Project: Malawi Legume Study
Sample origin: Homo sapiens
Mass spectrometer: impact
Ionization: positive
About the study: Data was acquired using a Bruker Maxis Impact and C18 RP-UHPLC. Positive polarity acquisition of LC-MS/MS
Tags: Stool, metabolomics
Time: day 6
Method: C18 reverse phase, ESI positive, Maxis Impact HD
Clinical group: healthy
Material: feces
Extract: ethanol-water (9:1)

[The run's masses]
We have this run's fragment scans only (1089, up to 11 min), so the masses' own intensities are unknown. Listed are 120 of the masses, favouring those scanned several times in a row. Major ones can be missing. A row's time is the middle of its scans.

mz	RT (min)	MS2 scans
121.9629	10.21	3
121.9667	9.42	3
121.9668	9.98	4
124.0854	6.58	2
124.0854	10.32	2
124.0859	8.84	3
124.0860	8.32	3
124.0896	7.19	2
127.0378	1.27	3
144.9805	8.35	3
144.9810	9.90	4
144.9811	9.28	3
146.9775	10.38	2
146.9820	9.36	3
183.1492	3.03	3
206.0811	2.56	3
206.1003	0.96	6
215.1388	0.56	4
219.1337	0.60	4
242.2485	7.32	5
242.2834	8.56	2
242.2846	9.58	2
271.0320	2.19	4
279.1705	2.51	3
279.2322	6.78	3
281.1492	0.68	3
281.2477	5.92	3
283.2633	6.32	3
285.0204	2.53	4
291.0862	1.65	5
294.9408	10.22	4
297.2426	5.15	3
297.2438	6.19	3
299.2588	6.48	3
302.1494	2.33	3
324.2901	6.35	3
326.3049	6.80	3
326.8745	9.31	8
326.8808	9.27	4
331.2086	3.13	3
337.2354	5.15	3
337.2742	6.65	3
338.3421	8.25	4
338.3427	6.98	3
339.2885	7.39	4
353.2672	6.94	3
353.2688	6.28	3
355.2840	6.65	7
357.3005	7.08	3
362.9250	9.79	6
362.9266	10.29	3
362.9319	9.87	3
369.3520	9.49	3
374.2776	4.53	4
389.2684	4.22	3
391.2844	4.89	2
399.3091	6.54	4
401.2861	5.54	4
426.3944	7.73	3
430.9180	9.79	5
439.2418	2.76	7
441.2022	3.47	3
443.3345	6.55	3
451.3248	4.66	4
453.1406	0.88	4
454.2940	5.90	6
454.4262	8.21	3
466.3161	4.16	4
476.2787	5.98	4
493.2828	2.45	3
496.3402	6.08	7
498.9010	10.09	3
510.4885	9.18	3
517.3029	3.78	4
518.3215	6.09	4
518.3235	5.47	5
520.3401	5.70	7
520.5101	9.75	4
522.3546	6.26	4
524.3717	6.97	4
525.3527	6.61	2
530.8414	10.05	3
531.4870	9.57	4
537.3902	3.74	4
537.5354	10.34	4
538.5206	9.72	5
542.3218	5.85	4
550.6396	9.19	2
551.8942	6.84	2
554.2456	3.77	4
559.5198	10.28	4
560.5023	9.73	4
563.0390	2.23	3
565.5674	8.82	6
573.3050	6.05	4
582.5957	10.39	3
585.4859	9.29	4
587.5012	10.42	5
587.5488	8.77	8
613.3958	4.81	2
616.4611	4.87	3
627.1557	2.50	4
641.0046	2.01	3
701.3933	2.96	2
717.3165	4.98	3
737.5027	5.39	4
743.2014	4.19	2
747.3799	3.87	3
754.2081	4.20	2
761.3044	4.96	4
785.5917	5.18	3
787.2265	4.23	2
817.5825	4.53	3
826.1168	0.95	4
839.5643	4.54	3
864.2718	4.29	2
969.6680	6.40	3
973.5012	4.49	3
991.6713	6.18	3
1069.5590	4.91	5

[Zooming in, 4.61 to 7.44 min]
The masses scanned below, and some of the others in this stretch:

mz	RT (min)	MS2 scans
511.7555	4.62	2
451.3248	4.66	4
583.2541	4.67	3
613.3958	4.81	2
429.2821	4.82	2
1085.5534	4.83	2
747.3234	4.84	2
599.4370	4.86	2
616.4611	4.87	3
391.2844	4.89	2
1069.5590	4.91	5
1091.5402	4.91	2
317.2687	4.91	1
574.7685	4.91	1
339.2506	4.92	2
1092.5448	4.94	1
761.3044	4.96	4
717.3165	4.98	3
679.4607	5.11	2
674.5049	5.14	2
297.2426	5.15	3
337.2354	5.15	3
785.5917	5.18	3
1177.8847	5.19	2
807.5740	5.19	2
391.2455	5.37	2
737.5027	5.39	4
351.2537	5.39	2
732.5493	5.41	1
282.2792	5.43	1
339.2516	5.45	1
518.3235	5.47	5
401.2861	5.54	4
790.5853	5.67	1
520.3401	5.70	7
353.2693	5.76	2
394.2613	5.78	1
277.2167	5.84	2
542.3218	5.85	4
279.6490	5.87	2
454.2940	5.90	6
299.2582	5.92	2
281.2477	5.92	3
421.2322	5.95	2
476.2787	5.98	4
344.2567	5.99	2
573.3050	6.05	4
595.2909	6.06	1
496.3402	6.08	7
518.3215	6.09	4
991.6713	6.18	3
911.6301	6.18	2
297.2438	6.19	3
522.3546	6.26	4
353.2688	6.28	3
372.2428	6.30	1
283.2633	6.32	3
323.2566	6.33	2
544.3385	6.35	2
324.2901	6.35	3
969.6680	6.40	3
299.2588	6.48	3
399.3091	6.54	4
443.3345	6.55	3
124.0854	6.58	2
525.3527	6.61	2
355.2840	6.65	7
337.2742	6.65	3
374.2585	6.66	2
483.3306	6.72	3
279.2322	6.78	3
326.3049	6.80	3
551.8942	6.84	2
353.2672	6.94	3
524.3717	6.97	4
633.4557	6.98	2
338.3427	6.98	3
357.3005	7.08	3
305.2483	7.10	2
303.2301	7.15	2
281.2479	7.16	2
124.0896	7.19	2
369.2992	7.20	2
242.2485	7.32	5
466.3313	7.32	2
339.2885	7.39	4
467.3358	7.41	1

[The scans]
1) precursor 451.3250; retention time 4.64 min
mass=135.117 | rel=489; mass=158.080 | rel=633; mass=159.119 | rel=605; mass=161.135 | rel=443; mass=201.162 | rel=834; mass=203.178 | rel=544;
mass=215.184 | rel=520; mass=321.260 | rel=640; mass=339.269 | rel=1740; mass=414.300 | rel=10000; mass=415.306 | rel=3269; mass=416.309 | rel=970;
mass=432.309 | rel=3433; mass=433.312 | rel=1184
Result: Glycoursodeoxycholic acid, CC(CCC(=O)NCC(=O)O)C1CCC2C3C(O)CC4CC(O)CCC4(C)C3CCC12C or a close isomer (C26H43NO5, [M+H]+). Class: Steroids and steroid derivatives. What was isolated is the M+1 isotope of that ion.

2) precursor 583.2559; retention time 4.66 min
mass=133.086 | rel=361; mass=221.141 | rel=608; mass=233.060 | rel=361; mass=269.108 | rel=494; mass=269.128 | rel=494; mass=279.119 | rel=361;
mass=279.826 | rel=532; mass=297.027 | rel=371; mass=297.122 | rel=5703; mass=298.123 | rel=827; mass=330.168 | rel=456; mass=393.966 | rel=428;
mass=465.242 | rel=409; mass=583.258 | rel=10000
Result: Ion C33H35N4O6+, likely [M+H]+ of C33H34N4O6; structure open.
Peak formulas, by exact mass:
583.258 C33H35N4O6+ (precursor)
297.122 C17H17N2O3+
279.119 C22H15+
269.128 C16H17N2O2+
269.108 C19H13N2+
233.060 C16H9O2+

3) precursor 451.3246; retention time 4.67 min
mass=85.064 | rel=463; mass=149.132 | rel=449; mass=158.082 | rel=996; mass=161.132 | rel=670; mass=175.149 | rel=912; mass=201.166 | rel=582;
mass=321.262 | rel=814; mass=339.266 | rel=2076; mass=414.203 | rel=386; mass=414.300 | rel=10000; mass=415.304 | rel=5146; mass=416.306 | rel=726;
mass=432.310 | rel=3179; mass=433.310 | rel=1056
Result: Glycoursodeoxycholic acid, CC(CCC(=O)NCC(=O)O)C1CCC2C3C(O)CC4CC(O)CCC4(C)C3CCC12C or a close isomer (C26H43NO5, [M+H]+). Class: Steroids and steroid derivatives. What was isolated is the M+1 isotope of that ion.

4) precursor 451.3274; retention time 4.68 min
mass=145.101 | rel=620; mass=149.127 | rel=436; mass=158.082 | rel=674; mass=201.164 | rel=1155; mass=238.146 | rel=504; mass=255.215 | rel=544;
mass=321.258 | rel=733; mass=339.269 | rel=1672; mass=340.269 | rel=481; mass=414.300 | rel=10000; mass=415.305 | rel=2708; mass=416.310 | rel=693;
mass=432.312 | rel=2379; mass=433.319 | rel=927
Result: Likely Glycoursodeoxycholic acid, CC(CCC(=O)NCC(=O)O)C1CCC2C3C(O)CC4CC(O)CCC4(C)C3CCC12C or a close isomer (C26H43NO5, [M+H]+). What was isolated is the M+1 isotope of that ion.

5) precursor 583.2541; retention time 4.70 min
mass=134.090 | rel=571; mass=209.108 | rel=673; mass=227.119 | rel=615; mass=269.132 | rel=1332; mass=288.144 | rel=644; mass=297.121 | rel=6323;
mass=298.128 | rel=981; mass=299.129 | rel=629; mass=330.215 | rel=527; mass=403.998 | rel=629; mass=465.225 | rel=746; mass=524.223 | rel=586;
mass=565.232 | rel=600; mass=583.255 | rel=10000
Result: Ion formula probably C33H35N4O6+.
Peak formulas, by exact mass:
583.255 C33H35N4O6+ (precursor)
288.144 C13H22NO6+
269.132 C21H17+
227.119 C14H15N2O+
209.108 C14H13N2+

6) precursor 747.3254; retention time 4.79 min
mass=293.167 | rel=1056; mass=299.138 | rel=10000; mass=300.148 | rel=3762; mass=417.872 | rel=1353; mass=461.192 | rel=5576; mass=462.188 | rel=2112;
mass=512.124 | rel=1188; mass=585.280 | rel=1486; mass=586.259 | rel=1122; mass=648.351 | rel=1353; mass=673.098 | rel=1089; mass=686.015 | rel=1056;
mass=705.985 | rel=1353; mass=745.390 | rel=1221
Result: Ion formula probably C39H47N4O11+. A better scan would help confirm this.
Chance of each structure for C39H46N4O11 [M+H]+:
C=CC1=C(C)C(=Cc2[nH]c(Cc3[nH]c(C=C4NC(=O)C(C)=C4C=C)c(C)c3CCC(=O)OCC3OC(O)C(O)C(O)C3O)c(CCC(=O)O)c2C)NC1=O, p=0.25
C=CC1=C(C)C(=Cc2[nH]c(Cc3[nH]c(C=C4NC(=O)C(C)=C4C=C)c(C)c3CCC(=O)O)c(CCC(=O)OC3OC(CO)C(O)C(O)C3O)c2C)NC1=O, p=0.13
not listed, p=0.62
Peak formulas, by exact mass:
461.192 C23H29N2O8+
299.138 C17H19N2O3+
293.167 C19H21N2O+

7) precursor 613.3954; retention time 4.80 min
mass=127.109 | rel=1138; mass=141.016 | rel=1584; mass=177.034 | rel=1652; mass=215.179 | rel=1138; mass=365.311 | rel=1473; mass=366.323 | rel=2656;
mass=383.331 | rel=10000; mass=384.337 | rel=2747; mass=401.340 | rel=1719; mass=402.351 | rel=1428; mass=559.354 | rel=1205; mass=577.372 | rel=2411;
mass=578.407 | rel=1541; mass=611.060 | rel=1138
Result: Ion C33H57O10+, likely [M+H]+ of C33H56O10; structure open. Class: Steroids and steroid derivatives.
Chance of each structure for C33H56O10 [M+H]+:
cholestane-3,7,12,25-tetrol-3-glucuronide, CC(CCCC(C)(C)O)C1CCC2C3C(O)CC4CC(OC5OC(C(=O)O)C(O)C(O)C5O)CCC4(C)C3CC(O)C12C, p=0.23
not listed, p=0.77
Peak formulas, by exact mass:
577.372 C33H53O8+
401.340 C27H45O2+
383.331 C27H43O+
215.179 C16H23+

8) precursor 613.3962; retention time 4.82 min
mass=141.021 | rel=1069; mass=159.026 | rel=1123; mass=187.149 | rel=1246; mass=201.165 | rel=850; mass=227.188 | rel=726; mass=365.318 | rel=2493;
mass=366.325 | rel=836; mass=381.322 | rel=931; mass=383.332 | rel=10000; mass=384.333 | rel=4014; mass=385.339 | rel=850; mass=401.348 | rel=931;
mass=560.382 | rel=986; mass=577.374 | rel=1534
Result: Ion formula probably C33H57O10+. A better scan would help confirm this.
Chance of each structure for C33H56O10 [M+H]+:
cholestane-3,7,12,25-tetrol-3-glucuronide, CC(CCCC(C)(C)O)C1CCC2C3C(O)CC4CC(OC5OC(C(=O)O)C(O)C(O)C5O)CCC4(C)C3CC(O)C12C, p=0.12
not listed, p=0.88
Peak formulas, by exact mass:
577.374 C33H53O8+
383.332 C27H43O+
201.165 C15H21+
187.149 C14H19+

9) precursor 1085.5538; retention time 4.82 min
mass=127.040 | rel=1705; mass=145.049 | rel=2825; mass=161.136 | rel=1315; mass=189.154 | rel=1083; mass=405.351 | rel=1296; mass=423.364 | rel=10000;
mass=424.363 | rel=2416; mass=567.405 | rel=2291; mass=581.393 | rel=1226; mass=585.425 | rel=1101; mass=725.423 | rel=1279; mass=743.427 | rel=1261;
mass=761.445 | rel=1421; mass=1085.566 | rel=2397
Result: [M+H]+ of C54H84O22; a weak lead is CC1=C(O)C(=O)CC(OC2CC(C)(C)CC3C4=CCC5C6(C)CCC(OC7OC(C(=O)O)C(O)C(O)C7OC7OC(CO)C(O)C(O)C7OC7OC(CO)C(O)C(O)C7O)C(C)(CO)C6CCC5(C)C4(C)CCC23C)O1 or something close to it. Class: Prenol lipids.
Peak formulas, by exact mass:
1085.566 C54H85O22+ (precursor)
761.445 C42H65O12+
743.427 C38H63O14+
423.364 C30H47O+
405.351 C30H45+
145.049 C6H9O4+
127.040 C6H7O3+

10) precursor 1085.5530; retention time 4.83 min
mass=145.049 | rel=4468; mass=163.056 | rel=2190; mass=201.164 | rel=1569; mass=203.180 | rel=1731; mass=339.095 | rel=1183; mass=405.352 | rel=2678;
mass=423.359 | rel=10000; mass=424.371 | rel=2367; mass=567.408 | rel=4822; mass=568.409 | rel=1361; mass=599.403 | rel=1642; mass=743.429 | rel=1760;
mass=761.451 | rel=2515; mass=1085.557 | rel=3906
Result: Ion C54H85O22+, likely [M+H]+ of C54H84O22; structure open.
Chance of each structure for C54H84O22 [M+H]+:
CC1=C(O)C(=O)CC(OC2CC(C)(C)CC3C4=CCC5C6(C)CCC(OC7OC(C(=O)O)C(O)C(O)C7OC7OC(CO)C(O)C(O)C7OC7OC(CO)C(O)C(O)C7O)C(C)(CO)C6CCC5(C)C4(C)CCC23C)O1, p=0.49
CC1=C(O)C(=O)CC(OC23CCC(C)(C)CC2C2=CCC4C5(C)CCC(OC6OC(C(=O)O)C(O)C(O)C6OC6OC(CO)C(O)C(O)C6OC6OC(CO)C(O)C(O)C6O)C(C)(CO)C5CCC4(C)C2(C)CC3C)O1, p=0.12
not listed, p=0.39
Peak formulas, by exact mass:
1085.557 C54H85O22+ (precursor)
599.403 C29H59O12+
423.359 C30H47O+
405.352 C30H45+
339.095 C12H19O11+
203.180 C15H23+
201.164 C15H21+
145.049 C6H9O4+

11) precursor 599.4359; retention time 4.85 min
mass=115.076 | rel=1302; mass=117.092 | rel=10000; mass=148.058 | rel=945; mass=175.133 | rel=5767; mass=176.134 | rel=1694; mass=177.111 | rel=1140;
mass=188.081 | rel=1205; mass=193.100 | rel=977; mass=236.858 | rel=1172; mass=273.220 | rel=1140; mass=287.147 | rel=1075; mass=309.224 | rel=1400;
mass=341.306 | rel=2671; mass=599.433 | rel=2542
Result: [M+H]+ of C30H62O11; best candidate, uncertain: PPG (10), CC(O)COC(C)COC(C)COC(C)COC(C)COC(C)COC(C)COC(C)COC(C)COC(C)CO. Class: Organooxygen compounds.
Chance of each structure for C30H62O11 [M+H]+:
PPG (10), CC(O)COC(C)COC(C)COC(C)COC(C)COC(C)COC(C)COC(C)COC(C)COC(C)CO, p=0.61
CC(O)COC(C)COC(C)COC(C)COC(C)COCC(C)OCC(C)OCC(C)OCC(C)OCC(C)O, p=0.17
not listed, p=0.22
Peak formulas, by exact mass:
599.433 C30H63O11+ (precursor)
309.224 C22H29O+
287.147 C14H23O6+
273.220 C19H29O+
193.100 C15H13+
177.111 C8H17O4+
175.133 C9H19O3+
117.092 C6H13O2+
115.076 C6H11O2+

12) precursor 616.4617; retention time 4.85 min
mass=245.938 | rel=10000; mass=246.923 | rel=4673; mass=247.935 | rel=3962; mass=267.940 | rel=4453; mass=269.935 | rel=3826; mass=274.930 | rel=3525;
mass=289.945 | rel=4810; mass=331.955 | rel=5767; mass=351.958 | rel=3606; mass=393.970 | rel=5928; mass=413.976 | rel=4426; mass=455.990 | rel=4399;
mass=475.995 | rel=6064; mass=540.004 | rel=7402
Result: The ion is C30H66NO11+. A better scan would help confirm this. Some main peaks are unassigned, so the spectrum may be mixed.

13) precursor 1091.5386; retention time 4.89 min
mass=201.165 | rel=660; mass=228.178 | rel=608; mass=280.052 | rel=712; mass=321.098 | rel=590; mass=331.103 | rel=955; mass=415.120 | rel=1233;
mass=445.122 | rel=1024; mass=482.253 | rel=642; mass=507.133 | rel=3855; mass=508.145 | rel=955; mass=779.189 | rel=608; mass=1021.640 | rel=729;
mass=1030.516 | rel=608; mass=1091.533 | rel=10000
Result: Likely Soyasaponin bg, CC1=C(O)C(=O)CC(OC2CC(C)(C)CC3C4=CCC5C6(C)CCC(OC7OC(C(=O)O)C(O)C(O)C7OC7OC(CO)C(O)C(O)C7OC7OC(C)C(O)C(O)C7O)C(C)(CO)C6CCC5(C)C4(C)CCC23C)O1 or a close isomer (C54H84O21, [M+Na]+).
Peak formulas, by exact mass:
331.103 C14H19O9+
321.098 C16H17O7+
201.165 C15H21+

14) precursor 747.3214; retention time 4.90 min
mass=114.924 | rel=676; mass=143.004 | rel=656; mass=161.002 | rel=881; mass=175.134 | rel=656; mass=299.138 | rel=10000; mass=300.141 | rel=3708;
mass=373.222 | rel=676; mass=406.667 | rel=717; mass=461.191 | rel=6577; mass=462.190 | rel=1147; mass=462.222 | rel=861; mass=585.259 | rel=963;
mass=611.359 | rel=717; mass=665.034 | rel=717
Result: Ion formula probably C39H47N4O11+. A better scan would help confirm this.
Chance of each structure for C39H46N4O11 [M+H]+:
C=CC1=C(C)C(=Cc2[nH]c(Cc3[nH]c(C=C4NC(=O)C(C)=C4C=C)c(C)c3CCC(=O)OCC3OC(O)C(O)C(O)C3O)c(CCC(=O)O)c2C)NC1=O, p=0.25
C=CC1=C(C)C(=Cc2[nH]c(Cc3[nH]c(C=C4NC(=O)C(C)=C4C=C)c(C)c3CCC(=O)O)c(CCC(=O)OC3OC(CO)C(O)C(O)C3O)c2C)NC1=O, p=0.05
not listed, p=0.70
Peak formulas, by exact mass:
462.222 C23H32N3O7+
299.138 C17H19N2O3+

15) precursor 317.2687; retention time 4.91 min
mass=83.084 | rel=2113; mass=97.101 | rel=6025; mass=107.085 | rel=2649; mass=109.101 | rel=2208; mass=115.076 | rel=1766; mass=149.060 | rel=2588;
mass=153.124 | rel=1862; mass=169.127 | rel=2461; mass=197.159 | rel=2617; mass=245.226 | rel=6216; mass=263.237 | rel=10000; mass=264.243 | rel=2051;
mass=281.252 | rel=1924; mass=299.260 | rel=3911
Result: Ion C18H37O4+, likely [M+H]+ of C18H36O4; structure open.

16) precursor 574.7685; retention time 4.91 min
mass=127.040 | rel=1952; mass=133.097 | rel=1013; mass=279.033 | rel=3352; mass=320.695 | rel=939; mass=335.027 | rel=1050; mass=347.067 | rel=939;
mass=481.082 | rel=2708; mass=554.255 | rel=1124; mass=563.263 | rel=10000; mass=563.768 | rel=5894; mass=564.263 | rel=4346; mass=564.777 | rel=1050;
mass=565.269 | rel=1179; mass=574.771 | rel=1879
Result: Low-mass fragments fit 133.097 C5H13N2O2+. No formula scored well. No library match.

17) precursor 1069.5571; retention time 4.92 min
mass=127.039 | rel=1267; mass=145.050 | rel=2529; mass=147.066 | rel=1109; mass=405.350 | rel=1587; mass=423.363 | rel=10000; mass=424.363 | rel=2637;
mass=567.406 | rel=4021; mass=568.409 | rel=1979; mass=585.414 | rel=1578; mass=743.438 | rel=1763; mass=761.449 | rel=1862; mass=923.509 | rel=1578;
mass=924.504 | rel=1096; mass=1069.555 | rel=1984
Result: Appears at about the same time as scan 13, and the two masses fit one molecule, C54H84O21, as [M+Na]+ there and [M+H]+ here. [M+H]+ of C54H84O21; a weak lead is Soyasaponin bg, CC1=C(O)C(=O)CC(OC2CC(C)(C)CC3C4=CCC5C6(C)CCC(OC7OC(C(=O)O)C(O)C(O)C7OC7OC(CO)C(O)C(O)C7OC7OC(C)C(O)C(O)C7O)C(C)(CO)C6CCC5(C)C4(C)CCC23C)O1 or something close to it.
Peak formulas, by exact mass:
1069.555 C54H85O21+ (precursor)
923.509 C52H75O14+
423.363 C30H47O+
405.350 C30H45+
147.066 C6H11O4+
145.050 C6H9O4+
127.039 C6H7O3+

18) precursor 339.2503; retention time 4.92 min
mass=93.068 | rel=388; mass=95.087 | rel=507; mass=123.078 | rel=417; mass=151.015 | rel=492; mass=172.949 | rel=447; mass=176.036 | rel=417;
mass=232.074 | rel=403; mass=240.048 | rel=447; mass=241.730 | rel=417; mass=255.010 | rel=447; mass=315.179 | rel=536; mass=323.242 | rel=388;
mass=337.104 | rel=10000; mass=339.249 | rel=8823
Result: Elutes with scan 15, and the two masses fit one molecule, C18H36O4, as [M+H]+ there and [M+Na]+ here. That would make the ion C18H36NaO4+.

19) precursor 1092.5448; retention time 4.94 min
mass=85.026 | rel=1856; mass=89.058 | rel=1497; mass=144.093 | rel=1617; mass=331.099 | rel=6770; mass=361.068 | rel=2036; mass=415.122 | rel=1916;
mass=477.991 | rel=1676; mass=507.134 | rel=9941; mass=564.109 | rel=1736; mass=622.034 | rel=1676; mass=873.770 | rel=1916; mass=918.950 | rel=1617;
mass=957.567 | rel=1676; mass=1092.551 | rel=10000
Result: Likely Soyasaponin bg, CC1=C(O)C(=O)CC(OC2CC(C)(C)CC3C4=CCC5C6(C)CCC(OC7OC(C(=O)O)C(O)C(O)C7OC7OC(CO)C(O)C(O)C7OC7OC(C)C(O)C(O)C7O)C(C)(CO)C6CCC5(C)C4(C)CCC23C)O1 or a close isomer (C54H84O21, [M+Na]+). What was isolated is the M+1 isotope of that ion.

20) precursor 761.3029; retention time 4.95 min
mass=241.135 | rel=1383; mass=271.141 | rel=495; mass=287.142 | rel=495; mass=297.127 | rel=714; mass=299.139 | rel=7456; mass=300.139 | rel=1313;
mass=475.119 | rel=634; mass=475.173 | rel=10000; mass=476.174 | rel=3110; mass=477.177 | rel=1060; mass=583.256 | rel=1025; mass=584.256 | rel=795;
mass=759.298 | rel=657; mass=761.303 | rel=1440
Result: Ion C39H45N4O12+, likely [M+H]+ of C39H44N4O12; structure open. Class: Tetrapyrroles and derivatives.
Chance of each structure for C39H44N4O12 [M+H]+:
Bilirubin glucuronide, C=CC1=C(C)C(=Cc2[nH]c(Cc3[nH]c(C=C4NC(=O)C(C)=C4C=C)c(C)c3CCC(=O)O)c(CCC(=O)OC3OC(C(=O)O)C(O)C(O)C3O)c2C)NC1=O, p=0.22
mono(glucosyluronic acid)bilirubin, C=CC1=C(C)C(=Cc2[nH]c(Cc3[nH]c(C=C4NC(=O)C(C)=C4C=C)c(C)c3CCC(=O)OC3OC(C(=O)O)C(O)C(O)C3O)c(CCC(=O)O)c2C)NC1=O, p=0.13
C=CC1=C(C)C(=Cc2[nH]c(Cc3[nH]c(C=C4NC(=O)C(C)=C4C=C)c(C)c3CCC(=O)O)c(CCC(=O)OC3C(O)OC(C(=O)O)C(O)C3O)c2C)NC1=O, p=0.12
C=CC1=C(C)C(=Cc2[nH]c(Cc3[nH]c(C=C4NC(=O)C(C)=C4C=C)c(C)c3CCC(=O)OC3C(O)C(O)OC(C(=O)O)C3O)c(CCC(=O)O)c2C)NC1=O, p=0.04
C=CC1=C(C)C(=Cc2[nH]c(Cc3[nH]c(C=C4NC(=O)C(C)=C4C=C)c(C)c3CCC(=O)O)c(CCC(=O)OC3C(O)C(O)OC(C(=O)O)C3O)c2C)NC1=O, p=0.03
not listed, p=0.46
Peak formulas, by exact mass:
584.256 C37H34N3O4+
299.139 C17H19N2O3+
287.142 C21H19O+
241.135 C15H17N2O+

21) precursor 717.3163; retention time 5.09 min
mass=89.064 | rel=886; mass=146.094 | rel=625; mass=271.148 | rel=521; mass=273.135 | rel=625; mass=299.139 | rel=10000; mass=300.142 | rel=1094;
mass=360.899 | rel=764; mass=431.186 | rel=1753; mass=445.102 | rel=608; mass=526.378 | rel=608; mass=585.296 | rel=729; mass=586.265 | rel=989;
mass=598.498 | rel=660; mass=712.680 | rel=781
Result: Ion formula probably C38H45N4O10+. A better scan would help confirm this.
Chance of each structure for C38H44N4O10 [M+H]+:
C=CC1=C(C)C(=Cc2[nH]c(Cc3[nH]c(C=C4NC(=O)C(C)=C4C=C)c(C)c3CCC(=O)O)c(CCC(=O)OC3OCC(O)C(O)C3O)c2C)NC1=O, p=0.25
not listed, p=0.75
Peak formulas, by exact mass:
586.265 C31H40NO10+
299.139 C17H19N2O3+
271.148 C21H19+

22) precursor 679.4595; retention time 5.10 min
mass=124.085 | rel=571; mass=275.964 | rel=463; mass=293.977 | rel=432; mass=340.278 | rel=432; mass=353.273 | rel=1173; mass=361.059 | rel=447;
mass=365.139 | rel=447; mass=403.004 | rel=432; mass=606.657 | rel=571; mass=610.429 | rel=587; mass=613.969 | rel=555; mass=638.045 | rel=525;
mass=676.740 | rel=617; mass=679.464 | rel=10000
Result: Ion formula probably C33H68NaO12+. This ion alone may not settle the call.

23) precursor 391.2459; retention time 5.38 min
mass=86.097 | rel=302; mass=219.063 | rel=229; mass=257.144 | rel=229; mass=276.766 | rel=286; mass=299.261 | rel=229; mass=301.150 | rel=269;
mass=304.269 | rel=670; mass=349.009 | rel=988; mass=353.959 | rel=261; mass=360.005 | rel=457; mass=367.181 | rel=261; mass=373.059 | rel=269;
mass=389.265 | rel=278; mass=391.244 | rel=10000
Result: Low-mass fragments fit 86.097 C5H12N+. Often a marker: 86.097 (leucine or isoleucine immonium); isomers are possible. No formula scored well. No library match.

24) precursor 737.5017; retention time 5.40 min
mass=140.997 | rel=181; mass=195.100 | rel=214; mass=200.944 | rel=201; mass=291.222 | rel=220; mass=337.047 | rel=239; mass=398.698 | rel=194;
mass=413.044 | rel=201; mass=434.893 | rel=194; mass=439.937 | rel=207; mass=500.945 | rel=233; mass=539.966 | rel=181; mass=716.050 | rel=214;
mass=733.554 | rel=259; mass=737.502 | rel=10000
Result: Ion formula probably C36H74NaO13+. This ion alone may not settle the call.

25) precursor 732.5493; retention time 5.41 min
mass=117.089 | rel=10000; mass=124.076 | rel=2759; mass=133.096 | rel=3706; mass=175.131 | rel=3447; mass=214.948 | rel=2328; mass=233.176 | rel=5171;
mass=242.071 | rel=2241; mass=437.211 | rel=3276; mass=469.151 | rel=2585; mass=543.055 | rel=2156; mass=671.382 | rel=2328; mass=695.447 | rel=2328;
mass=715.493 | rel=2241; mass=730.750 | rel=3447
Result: Ion formula probably C36H78NO13+. A better scan would help confirm this. Some main peaks are unassigned, so the spectrum may be mixed.

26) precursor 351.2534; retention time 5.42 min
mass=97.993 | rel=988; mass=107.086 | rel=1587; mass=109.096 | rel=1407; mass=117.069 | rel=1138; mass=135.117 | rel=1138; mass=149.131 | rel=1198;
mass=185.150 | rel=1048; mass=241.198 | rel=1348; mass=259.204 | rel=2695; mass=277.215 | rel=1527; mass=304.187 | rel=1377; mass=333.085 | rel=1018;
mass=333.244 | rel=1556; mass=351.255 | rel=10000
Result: The ion is C21H35O4+.

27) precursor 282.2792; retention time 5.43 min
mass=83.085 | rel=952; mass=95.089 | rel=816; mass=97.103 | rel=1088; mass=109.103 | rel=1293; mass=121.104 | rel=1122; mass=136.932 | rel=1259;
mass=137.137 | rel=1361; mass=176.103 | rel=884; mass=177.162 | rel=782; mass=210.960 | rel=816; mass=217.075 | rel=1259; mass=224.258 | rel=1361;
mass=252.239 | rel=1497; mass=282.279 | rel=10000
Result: Ion formula probably C18H36NO+.

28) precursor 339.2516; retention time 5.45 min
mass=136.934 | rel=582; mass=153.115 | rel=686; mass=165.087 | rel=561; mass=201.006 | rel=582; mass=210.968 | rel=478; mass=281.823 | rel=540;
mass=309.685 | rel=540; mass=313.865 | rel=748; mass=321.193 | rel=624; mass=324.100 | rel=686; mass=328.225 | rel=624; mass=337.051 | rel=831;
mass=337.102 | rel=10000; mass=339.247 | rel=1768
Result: Ion formula probably C18H36NaO4+. A better scan would help confirm this. Some main peaks are unassigned, so the spectrum may be mixed.

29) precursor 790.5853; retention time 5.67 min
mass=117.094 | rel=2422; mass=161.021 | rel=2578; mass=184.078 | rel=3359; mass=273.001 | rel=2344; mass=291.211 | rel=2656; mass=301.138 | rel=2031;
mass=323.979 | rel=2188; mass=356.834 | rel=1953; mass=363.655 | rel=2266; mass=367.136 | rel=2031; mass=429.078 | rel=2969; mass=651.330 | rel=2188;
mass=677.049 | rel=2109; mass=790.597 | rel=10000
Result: Ion formula probably C39H84NO14+. This ion alone may not settle the call. Some main peaks are unassigned, so the spectrum may be mixed.

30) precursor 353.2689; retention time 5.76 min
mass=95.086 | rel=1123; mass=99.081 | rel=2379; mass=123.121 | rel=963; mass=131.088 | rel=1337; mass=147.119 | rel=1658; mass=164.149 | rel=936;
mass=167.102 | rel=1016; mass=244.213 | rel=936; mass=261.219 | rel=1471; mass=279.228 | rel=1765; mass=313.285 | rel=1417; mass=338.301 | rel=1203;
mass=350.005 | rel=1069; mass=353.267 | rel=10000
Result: Ion formula probably C21H37O4+.

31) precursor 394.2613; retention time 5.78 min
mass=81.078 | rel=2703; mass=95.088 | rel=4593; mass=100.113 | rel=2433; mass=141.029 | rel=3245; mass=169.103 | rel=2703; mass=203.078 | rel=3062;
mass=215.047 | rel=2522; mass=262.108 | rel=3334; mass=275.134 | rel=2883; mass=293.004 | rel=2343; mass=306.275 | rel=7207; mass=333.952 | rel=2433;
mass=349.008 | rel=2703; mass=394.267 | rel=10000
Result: Low-mass fragments fit 169.103 C13H13+, 141.029 C5H5N2O3+, 100.113 C6H14N+. No formula scored well. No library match.

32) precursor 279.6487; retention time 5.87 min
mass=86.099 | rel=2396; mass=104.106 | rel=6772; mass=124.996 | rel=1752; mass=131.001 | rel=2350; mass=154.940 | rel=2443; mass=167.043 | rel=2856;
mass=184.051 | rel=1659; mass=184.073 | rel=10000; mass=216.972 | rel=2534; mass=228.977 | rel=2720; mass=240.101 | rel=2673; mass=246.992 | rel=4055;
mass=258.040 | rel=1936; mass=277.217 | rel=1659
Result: No formula scored well. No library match.

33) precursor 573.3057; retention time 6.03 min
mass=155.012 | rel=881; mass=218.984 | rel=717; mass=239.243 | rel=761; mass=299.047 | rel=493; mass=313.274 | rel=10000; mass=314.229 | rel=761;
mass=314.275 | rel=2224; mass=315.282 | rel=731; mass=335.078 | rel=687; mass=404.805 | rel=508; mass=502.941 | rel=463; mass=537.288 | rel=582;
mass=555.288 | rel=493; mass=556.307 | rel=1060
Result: Probably LPI 16:0, C25H49O12P, as [M+H]+.
Peak formulas, by exact mass:
313.274 C19H37O3+

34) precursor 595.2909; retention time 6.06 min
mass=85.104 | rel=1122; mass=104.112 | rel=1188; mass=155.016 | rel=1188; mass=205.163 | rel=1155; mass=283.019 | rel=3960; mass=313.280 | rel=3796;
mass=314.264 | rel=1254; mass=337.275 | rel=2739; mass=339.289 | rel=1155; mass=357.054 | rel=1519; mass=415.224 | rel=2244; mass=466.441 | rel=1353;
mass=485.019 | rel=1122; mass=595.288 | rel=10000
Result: Appears at about the same time as scan 33, and together they fit one molecule, C25H49O12P, as [M+H]+ there and [M+Na]+ here. The ion is then C25H49NaO12P+.

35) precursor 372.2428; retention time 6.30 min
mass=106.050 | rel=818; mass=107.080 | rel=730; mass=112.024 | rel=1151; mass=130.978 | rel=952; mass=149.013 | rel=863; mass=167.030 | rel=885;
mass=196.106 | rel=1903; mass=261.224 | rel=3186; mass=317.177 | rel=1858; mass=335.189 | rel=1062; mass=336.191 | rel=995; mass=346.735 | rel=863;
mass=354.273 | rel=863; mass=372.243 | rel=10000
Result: Low-mass fragments fit 106.050 C3H8NO3+. No formula scored well. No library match.

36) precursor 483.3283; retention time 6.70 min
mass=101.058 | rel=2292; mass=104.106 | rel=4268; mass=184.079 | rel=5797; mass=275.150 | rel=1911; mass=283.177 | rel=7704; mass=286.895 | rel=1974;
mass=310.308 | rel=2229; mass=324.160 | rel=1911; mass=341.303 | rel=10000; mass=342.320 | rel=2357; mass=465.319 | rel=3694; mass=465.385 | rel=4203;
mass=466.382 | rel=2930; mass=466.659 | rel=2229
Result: Mass differences fit H2O to 465.319. Low-mass fragments fit 104.106 C5H14NO+. Often a marker: 104.106 (choline); isomers are possible. No formula scored well. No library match.

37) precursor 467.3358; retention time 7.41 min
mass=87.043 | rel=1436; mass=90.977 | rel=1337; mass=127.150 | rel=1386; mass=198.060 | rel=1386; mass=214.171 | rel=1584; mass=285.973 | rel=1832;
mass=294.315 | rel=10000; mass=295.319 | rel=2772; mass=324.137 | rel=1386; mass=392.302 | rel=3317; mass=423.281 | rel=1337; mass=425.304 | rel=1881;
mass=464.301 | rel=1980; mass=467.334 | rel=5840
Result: Mass differences fit C2H5NO2 to 392.302. Low-mass fragments fit 87.043 C4H7O2+. No formula scored well. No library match.

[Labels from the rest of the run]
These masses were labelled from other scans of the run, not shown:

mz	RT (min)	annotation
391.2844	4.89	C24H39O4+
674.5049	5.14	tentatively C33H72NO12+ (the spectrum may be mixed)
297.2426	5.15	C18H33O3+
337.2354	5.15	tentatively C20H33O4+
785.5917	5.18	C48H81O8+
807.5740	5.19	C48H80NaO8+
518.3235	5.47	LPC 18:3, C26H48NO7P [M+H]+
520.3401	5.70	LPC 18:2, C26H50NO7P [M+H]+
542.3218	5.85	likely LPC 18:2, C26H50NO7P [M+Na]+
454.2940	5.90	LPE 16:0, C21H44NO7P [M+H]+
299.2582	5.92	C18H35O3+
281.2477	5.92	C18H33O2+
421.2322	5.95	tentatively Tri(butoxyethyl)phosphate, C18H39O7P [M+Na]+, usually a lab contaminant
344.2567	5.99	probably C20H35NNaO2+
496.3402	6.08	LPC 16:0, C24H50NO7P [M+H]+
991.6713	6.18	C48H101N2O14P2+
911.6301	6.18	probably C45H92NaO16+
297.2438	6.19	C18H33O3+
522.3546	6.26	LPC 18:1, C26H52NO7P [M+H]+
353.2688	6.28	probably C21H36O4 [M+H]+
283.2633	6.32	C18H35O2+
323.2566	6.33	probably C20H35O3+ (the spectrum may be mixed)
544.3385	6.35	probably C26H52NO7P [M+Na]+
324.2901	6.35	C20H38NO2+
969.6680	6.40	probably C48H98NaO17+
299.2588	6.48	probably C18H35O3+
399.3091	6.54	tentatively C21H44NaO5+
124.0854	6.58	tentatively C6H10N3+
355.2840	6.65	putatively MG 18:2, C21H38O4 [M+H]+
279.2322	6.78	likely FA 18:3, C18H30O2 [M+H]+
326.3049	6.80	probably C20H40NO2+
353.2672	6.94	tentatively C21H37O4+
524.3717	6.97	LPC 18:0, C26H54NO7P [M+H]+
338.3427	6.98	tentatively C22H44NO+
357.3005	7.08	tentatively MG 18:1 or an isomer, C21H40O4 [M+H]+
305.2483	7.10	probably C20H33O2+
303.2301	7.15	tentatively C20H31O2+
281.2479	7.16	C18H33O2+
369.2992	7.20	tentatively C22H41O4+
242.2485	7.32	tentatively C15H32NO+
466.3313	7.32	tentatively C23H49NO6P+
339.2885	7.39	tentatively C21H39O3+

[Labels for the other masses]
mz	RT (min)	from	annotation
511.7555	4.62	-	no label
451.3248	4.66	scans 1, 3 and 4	perhaps an isotope peak of C26H44NO5+
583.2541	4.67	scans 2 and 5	probably C33H34N4O6 [M+H]+
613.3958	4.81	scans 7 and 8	probably C33H56O10 [M+H]+
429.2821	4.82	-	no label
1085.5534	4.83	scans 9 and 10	tentatively CC1=C(O)C(=O)CC(OC2CC(C)(C)CC3C4=CCC5C6(C)CCC(OC7OC(C(=O)O)C(O)C(O)C7OC7OC(CO)C(O)C(O)C7OC7OC(CO)C(O)C(O)C7O)C(C)(CO)C6CCC5(C)C4(C)CCC23C)O1 or an isomer, C54H84O22 [M+H]+
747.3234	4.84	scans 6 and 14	tentatively C39H47N4O11+
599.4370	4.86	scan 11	tentatively PPG (10), C30H62O11 [M+H]+, usually a lab contaminant
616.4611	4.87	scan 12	probably C30H66NO11+ (the spectrum may be mixed)
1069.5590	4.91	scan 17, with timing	probably [M+H]+ of the molecule that gives 1091.5402 (likely Soyasaponin bg or an isomer)
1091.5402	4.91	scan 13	likely Soyasaponin bg or an isomer, C54H84O21 [M+Na]+
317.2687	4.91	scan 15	probably C18H36O4 [M+H]+
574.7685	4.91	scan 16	no label
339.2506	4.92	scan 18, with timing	probably [M+Na]+ of the molecule that gives 317.2687 (C18H36O4)
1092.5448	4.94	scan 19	perhaps an isotope peak of C54H84NaO21+
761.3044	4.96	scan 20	probably C39H44N4O12 [M+H]+
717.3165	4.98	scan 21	tentatively C38H45N4O10+
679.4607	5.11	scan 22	tentatively C33H68NaO12+
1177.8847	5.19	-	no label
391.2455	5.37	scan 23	no label
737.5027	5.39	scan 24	tentatively C36H74NaO13+
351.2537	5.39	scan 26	probably C21H35O4+
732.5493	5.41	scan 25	tentatively C36H78NO13+ (the spectrum may be mixed)
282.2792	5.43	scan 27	tentatively C18H36NO+
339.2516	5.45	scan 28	tentatively C18H36NaO4+ (the spectrum may be mixed)
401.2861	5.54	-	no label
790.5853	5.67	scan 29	tentatively C39H84NO14+ (the spectrum may be mixed)
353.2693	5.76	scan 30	tentatively C21H37O4+
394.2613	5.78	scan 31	no label
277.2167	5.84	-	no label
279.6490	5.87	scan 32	no label
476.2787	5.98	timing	probably [M+Na]+ of the molecule that gives 454.2940 (LPE 16:0)
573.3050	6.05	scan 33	likely LPI 16:0, C25H49O12P [M+H]+
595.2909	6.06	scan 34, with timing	probably [M+Na]+ of the molecule that gives 573.3050 (likely LPI 16:0)
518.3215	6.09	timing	probably [M+Na]+ of the molecule that gives 496.3402 (LPC 16:0)
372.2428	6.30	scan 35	no label
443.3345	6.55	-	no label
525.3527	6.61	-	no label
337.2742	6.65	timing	probably [M+H-H2O]+ of the molecule that gives 355.2840 (putatively MG 18:2)
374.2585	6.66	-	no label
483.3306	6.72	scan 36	no label
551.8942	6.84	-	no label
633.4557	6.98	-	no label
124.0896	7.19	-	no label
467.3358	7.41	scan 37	no label

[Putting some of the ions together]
- At 4.91 min, 2 masses probably come from one molecule, likely Soyasaponin bg or an isomer (C54H84O21): 1091.5402 [M+Na]+ and 1069.5590 [M+H]+.
- At 4.91 min, 2 masses probably come from one molecule, C18H36O4: 317.2687 [M+H]+ and 339.2506 [M+Na]+.
- At 5.90 min, 2 masses probably come from one molecule, LPE 16:0 (C21H44NO7P): 454.2940 [M+H]+ and 476.2787 [M+Na]+.
- At 6.05 min, 2 masses probably come from one molecule, likely LPI 16:0 (C25H49O12P): 573.3050 [M+H]+ and 595.2909 [M+Na]+.
- At 6.08 min, 2 masses probably come from one molecule, LPC 16:0 (C24H50NO7P): 496.3402 [M+H]+ and 518.3215 [M+Na]+.
- At 6.65 min, 2 masses probably come from one molecule, putatively MG 18:2 (C21H38O4): 355.2840 [M+H]+ and 337.2742 [M+H-H2O]+.